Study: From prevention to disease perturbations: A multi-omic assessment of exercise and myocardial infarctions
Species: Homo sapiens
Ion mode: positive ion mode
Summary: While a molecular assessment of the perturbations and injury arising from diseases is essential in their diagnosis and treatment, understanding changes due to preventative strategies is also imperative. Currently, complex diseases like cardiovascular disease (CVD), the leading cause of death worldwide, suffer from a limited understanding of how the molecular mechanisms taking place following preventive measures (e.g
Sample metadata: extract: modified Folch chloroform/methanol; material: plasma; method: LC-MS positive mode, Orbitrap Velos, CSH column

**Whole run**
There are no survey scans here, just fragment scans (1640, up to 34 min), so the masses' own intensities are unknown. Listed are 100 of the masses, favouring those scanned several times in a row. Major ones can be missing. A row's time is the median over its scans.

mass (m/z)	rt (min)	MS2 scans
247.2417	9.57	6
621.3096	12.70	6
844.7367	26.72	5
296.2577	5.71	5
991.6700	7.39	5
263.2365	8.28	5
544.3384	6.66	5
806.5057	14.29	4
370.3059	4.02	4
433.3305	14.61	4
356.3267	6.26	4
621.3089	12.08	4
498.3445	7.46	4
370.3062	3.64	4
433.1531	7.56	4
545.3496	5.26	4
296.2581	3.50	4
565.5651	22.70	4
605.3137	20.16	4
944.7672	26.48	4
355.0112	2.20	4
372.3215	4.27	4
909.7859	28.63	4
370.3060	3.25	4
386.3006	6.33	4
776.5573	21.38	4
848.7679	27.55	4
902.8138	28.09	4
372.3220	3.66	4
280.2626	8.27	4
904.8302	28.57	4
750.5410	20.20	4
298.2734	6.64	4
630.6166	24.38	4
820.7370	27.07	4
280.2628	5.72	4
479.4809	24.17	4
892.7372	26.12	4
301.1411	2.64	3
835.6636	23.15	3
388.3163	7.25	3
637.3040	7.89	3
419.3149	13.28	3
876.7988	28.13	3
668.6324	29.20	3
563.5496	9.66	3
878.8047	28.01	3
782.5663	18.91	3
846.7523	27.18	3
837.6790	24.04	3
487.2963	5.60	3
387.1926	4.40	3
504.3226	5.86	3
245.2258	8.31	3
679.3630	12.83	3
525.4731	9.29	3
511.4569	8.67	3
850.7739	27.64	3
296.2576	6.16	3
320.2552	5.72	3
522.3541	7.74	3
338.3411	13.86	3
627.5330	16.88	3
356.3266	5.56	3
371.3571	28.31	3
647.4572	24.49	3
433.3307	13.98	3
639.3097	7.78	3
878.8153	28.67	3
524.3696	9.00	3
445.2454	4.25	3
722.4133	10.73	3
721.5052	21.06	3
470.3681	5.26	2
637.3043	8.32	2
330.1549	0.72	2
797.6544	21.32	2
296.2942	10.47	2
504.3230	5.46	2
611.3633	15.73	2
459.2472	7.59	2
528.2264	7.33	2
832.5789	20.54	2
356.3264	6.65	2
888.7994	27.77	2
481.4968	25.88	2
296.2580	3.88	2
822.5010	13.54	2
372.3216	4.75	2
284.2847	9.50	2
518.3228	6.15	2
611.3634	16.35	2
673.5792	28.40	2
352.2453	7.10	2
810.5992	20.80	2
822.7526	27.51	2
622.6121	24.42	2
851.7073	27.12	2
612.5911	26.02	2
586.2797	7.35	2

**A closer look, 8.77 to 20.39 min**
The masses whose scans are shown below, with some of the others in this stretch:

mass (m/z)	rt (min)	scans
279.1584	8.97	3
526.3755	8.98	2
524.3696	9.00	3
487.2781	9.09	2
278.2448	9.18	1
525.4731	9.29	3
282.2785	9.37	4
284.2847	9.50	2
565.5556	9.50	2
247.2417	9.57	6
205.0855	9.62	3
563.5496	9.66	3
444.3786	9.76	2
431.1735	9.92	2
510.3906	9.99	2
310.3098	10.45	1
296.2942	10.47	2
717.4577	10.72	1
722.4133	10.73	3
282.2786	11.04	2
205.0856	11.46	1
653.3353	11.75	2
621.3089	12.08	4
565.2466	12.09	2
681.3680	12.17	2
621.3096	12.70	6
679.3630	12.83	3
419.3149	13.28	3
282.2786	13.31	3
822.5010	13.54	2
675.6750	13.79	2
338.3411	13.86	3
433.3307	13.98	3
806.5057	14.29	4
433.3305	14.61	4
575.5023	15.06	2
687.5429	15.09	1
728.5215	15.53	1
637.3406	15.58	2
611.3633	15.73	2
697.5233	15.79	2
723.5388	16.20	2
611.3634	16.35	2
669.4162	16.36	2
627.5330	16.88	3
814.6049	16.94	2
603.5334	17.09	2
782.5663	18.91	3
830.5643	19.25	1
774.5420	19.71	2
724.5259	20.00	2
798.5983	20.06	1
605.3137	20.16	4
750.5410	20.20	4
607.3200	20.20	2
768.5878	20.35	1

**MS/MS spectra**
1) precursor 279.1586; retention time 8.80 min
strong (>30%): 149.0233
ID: C16H23O4+; most likely C16H22O4 as [M+H]+. No structure assigned. Likely class: Benzene and substituted derivatives.
Assigned peaks: m/z 149.0233 C8H5O3+

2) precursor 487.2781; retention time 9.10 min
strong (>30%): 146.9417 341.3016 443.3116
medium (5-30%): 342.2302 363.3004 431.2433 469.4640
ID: Best ion formula, uncertain: C23H45NaO7P+. This scan alone may not settle the call.

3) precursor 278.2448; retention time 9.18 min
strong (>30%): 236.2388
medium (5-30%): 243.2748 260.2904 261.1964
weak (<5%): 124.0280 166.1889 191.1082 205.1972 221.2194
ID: Best ion formula, uncertain: C16H33NNaO+. This ion alone may not settle the call.

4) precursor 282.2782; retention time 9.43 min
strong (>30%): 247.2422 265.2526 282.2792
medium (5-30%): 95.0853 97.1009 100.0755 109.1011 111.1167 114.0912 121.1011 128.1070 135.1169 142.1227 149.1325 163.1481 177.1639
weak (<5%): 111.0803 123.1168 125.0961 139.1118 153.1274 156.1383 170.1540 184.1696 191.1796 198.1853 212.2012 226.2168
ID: Tentatively the lipid FA 18:1 amide (C18H35NO, [M+H]+).
Assigned peaks: m/z 95.0853 C7H11+ | m/z 97.1009 C7H13+ | m/z 100.0755 C5H10NO+ | m/z 109.1011 C8H13+ | m/z 111.0803 C7H11O+ | m/z 111.1167 C8H15+ | m/z 114.0912 C6H12NO+ | m/z 121.1011 C9H13+ | m/z 123.1168 C9H15+ | m/z 125.0961 C8H13O+ | m/z 128.1070 C7H14NO+ | m/z 135.1169 C10H15+ | m/z 139.1118 C9H15O+ | m/z 142.1227 C8H16NO+ | m/z 149.1325 C11H17+ | m/z 153.1274 C10H17O+ | m/z 156.1383 C9H18NO+ | m/z 170.1540 C10H20NO+ | m/z 184.1696 C11H22NO+ loss of C7H14 | m/z 198.1853 C12H24NO+ loss of C6H12 | m/z 212.2012 C13H26NO+ loss of C5H10 | m/z 226.2168 C14H28NO+ loss of C4H8 | m/z 247.2422 C18H31+ loss of H2O + NH3 | m/z 265.2526 C18H33O+ loss of NH3 | m/z 282.2792 precursor

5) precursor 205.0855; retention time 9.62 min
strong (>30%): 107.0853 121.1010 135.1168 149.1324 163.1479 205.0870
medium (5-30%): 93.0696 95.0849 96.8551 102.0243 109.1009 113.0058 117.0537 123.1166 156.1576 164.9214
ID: The ion is C12H13O3+.

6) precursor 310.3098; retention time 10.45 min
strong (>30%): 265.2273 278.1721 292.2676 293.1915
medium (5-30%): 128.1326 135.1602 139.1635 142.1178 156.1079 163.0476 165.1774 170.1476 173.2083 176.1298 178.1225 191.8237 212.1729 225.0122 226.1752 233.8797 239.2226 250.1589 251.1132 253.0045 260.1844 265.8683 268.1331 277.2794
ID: Best ion formula, uncertain: C20H40NO+. Much of the strong signal is not assigned to this ion.

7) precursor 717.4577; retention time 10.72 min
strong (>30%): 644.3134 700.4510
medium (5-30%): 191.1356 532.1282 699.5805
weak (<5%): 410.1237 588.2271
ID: Best ion formula, uncertain: C42H61N4O6+. This scan alone may not settle the call.

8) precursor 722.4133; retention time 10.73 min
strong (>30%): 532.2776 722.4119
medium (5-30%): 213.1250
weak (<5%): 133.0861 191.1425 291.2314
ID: Tentatively Antioxidant TH-1790, Cc1cc(C(C)(C)C)c(O)c(C)c1Cn1c(=O)n(Cc2c(C)cc(C(C)(C)C)c(O)c2C)c(=O)n(Cc2c(C)cc(C(C)(C)C)c(O)c2C)c1=O (C42H57N3O6, [M+Na]+).
Assigned peaks: m/z 213.1250 C13H18NaO+ | m/z 532.2776 C29H39N3NaO5+ | m/z 722.4119 precursor
Structure candidates for C42H57N3O6 [M+Na]+, most likely first: 0.57 Antioxidant TH-1790, Cc1cc(C(C)(C)C)c(O)c(C)c1Cn1c(=O)n(Cc2c(C)cc(C(C)(C)C)c(O)c2C)c(=O)n(Cc2c(C)cc(C(C)(C)C)c(O)c2C)c1=O | 0.04 CCc1cc(Cn2c(=O)n(Cc3cc(CC)c(O)c(C(C)(C)C)c3)c(=O)n(Cc3cc(CC)c(O)c(C(C)(C)C)c3)c2=O)cc(C(C)(C)C)c1O | 0.04 CC(C)c1cc(Cn2c(=O)n(Cc3cc(C(C)C)c(O)c(C(C)C)c3)c(=O)n(Cc3cc(C(C)C)c(O)c(C(C)C)c3)c2=O)cc(C(C)C)c1O | 0.35 none of these

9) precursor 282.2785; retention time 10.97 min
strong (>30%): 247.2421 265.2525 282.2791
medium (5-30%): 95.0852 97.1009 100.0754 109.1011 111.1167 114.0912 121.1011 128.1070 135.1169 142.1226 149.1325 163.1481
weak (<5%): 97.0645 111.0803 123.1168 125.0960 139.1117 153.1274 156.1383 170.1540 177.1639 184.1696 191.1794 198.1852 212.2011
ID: Tentatively the lipid FA 18:1 amide (C18H35NO, [M+H]+).
Assigned peaks: m/z 95.0852 C7H11+ | m/z 97.0645 C6H9O+ | m/z 97.1009 C7H13+ | m/z 100.0754 C5H10NO+ | m/z 109.1011 C8H13+ | m/z 111.0803 C7H11O+ | m/z 111.1167 C8H15+ | m/z 114.0912 C6H12NO+ | m/z 121.1011 C9H13+ | m/z 123.1168 C9H15+ | m/z 125.0960 C8H13O+ | m/z 128.1070 C7H14NO+ | m/z 135.1169 C10H15+ | m/z 139.1117 C9H15O+ | m/z 142.1226 C8H16NO+ | m/z 149.1325 C11H17+ | m/z 153.1274 C10H17O+ | m/z 156.1383 C9H18NO+ | m/z 170.1540 C10H20NO+ | m/z 184.1696 C11H22NO+ loss of C7H14 | m/z 198.1852 C12H24NO+ loss of C6H12 | m/z 212.2011 C13H26NO+ loss of C5H10 | m/z 247.2421 C18H31+ loss of H2O + NH3 | m/z 265.2525 C18H33O+ loss of NH3 | m/z 282.2791 precursor

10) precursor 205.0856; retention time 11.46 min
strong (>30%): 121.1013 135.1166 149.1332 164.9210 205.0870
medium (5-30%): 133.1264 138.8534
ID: The ion is C12H13O3+. This scan alone may not settle the call.

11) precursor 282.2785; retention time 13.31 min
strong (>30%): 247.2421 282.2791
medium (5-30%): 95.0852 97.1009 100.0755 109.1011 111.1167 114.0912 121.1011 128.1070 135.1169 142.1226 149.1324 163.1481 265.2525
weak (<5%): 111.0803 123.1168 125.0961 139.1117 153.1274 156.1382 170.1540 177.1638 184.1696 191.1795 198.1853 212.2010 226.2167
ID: Tentatively the lipid FA 18:1 amide (C18H35NO, [M+H]+).
Assigned peaks: m/z 95.0852 C7H11+ | m/z 97.1009 C7H13+ | m/z 100.0755 C5H10NO+ | m/z 109.1011 C8H13+ | m/z 111.0803 C7H11O+ | m/z 111.1167 C8H15+ | m/z 114.0912 C6H12NO+ | m/z 121.1011 C9H13+ | m/z 123.1168 C9H15+ | m/z 125.0961 C8H13O+ | m/z 128.1070 C7H14NO+ | m/z 135.1169 C10H15+ | m/z 139.1117 C9H15O+ | m/z 142.1226 C8H16NO+ | m/z 149.1324 C11H17+ | m/z 153.1274 C10H17O+ | m/z 156.1382 C9H18NO+ | m/z 170.1540 C10H20NO+ | m/z 184.1696 C11H22NO+ loss of C7H14 | m/z 198.1853 C12H24NO+ loss of C6H12 | m/z 212.2010 C13H26NO+ loss of C5H10 | m/z 226.2167 C14H28NO+ loss of C4H8 | m/z 247.2421 C18H31+ loss of H2O + NH3 | m/z 265.2525 C18H33O+ loss of NH3 | m/z 282.2791 precursor

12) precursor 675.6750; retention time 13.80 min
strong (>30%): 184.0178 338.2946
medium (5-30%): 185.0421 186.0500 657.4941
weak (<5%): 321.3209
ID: Best ion formula, uncertain: C44H87N2O2+. This ion alone may not settle the call. Much of the strong signal is not assigned to this ion.

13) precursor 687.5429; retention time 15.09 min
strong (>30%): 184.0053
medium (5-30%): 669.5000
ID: The ion is C38H76N2O6P+. This scan alone may not settle the call. Much of the strong signal is not assigned to this ion.

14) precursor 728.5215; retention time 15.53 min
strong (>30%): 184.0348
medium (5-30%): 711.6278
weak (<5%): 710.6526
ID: Best ion formula, uncertain: C40H75NO8P+. This scan alone may not settle the call.

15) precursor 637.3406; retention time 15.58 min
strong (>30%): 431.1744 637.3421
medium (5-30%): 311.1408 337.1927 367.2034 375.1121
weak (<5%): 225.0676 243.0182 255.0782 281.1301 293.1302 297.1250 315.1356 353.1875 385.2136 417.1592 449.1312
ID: Ranked ion formulas (unconfirmed): C34H55O7P2+ 0.73. The first would be C34H54O7P2 as [M+H]+. Under C34H55O7P2+: assigned product ions: 431.1744 C20H33O6P2+, 375.1121 C16H25O6P2+, 367.2034 C20H32O4P+, 353.1875 C19H30O4P+, 337.1927 C19H30O3P+, 311.1408 C16H24O4P+, 281.1301 C15H22O3P+, 255.0782 C12H16O4P+.

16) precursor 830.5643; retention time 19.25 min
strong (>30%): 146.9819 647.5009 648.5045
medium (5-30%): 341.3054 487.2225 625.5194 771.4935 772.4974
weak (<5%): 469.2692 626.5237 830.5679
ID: C46H82NNaO8P+; most likely C46H82NO8P as [M+Na]+. No structure assigned. Likely class: Glycerophospholipids.
Assigned peaks: m/z 146.9819 C2H5NaO4P+ | m/z 341.3054 C21H41O3+ | m/z 487.2225 C25H37NaO6P+ | m/z 625.5194 C41H69O4+ | m/z 771.4935 C43H73NaO8P+ loss of C3H9N | m/z 830.5679 precursor

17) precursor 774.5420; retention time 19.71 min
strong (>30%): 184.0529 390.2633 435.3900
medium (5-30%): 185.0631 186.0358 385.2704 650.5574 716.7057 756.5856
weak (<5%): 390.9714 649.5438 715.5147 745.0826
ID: Probably PE 40:6, C45H78NO8P, as [M+H-H2O]+.
Assigned peaks: m/z 385.2704 C18H42O6P+ | m/z 390.2633 C23H36NO4+

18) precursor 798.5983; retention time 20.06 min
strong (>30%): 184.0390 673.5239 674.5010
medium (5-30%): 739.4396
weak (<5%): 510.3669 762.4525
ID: Best ion formula, uncertain: C45H85NO8P+. This scan alone may not settle the call.
Assigned peaks: m/z 184.0390 C11H6NO2+

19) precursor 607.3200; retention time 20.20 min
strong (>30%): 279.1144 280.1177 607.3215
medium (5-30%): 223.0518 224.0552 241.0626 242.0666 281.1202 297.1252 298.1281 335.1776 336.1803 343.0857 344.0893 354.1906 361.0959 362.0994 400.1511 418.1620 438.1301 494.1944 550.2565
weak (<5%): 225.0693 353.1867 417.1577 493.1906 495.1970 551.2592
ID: Best ion formula, uncertain: C33H51O6P2+. The selected precursor is its M+2 isotope peak.

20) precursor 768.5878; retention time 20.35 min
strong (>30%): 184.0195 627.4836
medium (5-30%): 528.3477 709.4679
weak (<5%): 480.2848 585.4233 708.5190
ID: Best ion formula, uncertain: C44H83NO7P+. This scan alone may not settle the call. Much of the strong signal is not assigned to this ion.

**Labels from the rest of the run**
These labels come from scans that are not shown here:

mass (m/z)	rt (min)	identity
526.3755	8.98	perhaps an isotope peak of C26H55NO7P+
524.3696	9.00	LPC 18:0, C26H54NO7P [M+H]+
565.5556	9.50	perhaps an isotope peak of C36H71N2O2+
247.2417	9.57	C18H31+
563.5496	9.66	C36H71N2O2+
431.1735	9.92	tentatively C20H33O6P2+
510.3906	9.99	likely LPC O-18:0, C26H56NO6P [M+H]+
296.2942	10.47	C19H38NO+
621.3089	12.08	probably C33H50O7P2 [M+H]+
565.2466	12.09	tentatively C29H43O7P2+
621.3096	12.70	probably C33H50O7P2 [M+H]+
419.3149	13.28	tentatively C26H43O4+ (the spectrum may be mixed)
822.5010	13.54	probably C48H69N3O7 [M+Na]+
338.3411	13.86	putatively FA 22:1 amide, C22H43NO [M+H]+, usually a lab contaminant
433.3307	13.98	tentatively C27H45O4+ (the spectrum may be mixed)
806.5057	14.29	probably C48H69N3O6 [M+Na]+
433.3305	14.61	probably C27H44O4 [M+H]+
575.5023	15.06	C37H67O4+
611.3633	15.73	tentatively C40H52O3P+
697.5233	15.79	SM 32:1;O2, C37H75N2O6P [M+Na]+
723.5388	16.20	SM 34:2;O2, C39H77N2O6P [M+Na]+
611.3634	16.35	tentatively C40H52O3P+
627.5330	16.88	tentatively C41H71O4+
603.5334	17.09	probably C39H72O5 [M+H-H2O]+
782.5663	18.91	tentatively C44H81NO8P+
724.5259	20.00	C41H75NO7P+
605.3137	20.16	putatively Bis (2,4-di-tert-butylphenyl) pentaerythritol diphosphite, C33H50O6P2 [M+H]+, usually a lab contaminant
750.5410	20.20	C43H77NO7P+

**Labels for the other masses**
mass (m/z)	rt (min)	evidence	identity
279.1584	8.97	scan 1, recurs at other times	probably C16H22O4 [M+H]+ (perhaps background, or a peak's tail)
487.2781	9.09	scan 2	tentatively C23H45NaO7P+
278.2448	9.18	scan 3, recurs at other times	tentatively C16H33NNaO+ (perhaps background, or a peak's tail)
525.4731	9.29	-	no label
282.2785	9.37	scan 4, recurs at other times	tentatively FA 18:1 amide, C18H35NO [M+H]+, usually a lab contaminant (perhaps background, or a peak's tail)
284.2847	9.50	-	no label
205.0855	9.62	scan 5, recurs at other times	probably C12H13O3+ (perhaps background, or a peak's tail)
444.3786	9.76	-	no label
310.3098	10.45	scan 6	tentatively C20H40NO+ (the spectrum may be mixed)
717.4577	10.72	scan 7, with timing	probably [M+NH4]+ of the molecule that gives 722.4133 (tentatively Antioxidant TH-1790), usually a lab contaminant
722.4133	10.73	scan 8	tentatively Antioxidant TH-1790, C42H57N3O6 [M+Na]+, usually a lab contaminant
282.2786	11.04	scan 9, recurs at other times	tentatively FA 18:1 amide, C18H35NO [M+H]+, usually a lab contaminant (perhaps background, or a peak's tail)
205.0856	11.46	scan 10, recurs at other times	probably C12H13O3+ (perhaps background, or a peak's tail)
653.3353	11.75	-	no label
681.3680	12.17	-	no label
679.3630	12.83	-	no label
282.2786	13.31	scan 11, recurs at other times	tentatively FA 18:1 amide, C18H35NO [M+H]+, usually a lab contaminant (perhaps background, or a peak's tail)
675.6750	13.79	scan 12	tentatively C44H87N2O2+ (the spectrum may be mixed)
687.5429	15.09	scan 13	probably C38H76N2O6P+ (the spectrum may be mixed)
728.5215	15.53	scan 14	tentatively C40H75NO8P+
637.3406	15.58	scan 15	no label
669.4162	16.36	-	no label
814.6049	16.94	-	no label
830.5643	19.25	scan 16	probably C46H82NO8P [M+Na]+
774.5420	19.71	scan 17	likely PE 40:6, C45H78NO8P [M+H-H2O]+
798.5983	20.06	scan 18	tentatively C45H85NO8P+
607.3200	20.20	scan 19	perhaps an isotope peak of C33H51O6P2+
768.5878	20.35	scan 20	tentatively C44H83NO7P+ (the spectrum may be mixed)

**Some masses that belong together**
- At 10.73 min, 2 masses probably come from one molecule, tentatively Antioxidant TH-1790 (C42H57N3O6), usually a lab contaminant: 722.4133 [M+Na]+ and 717.4577 [M+NH4]+.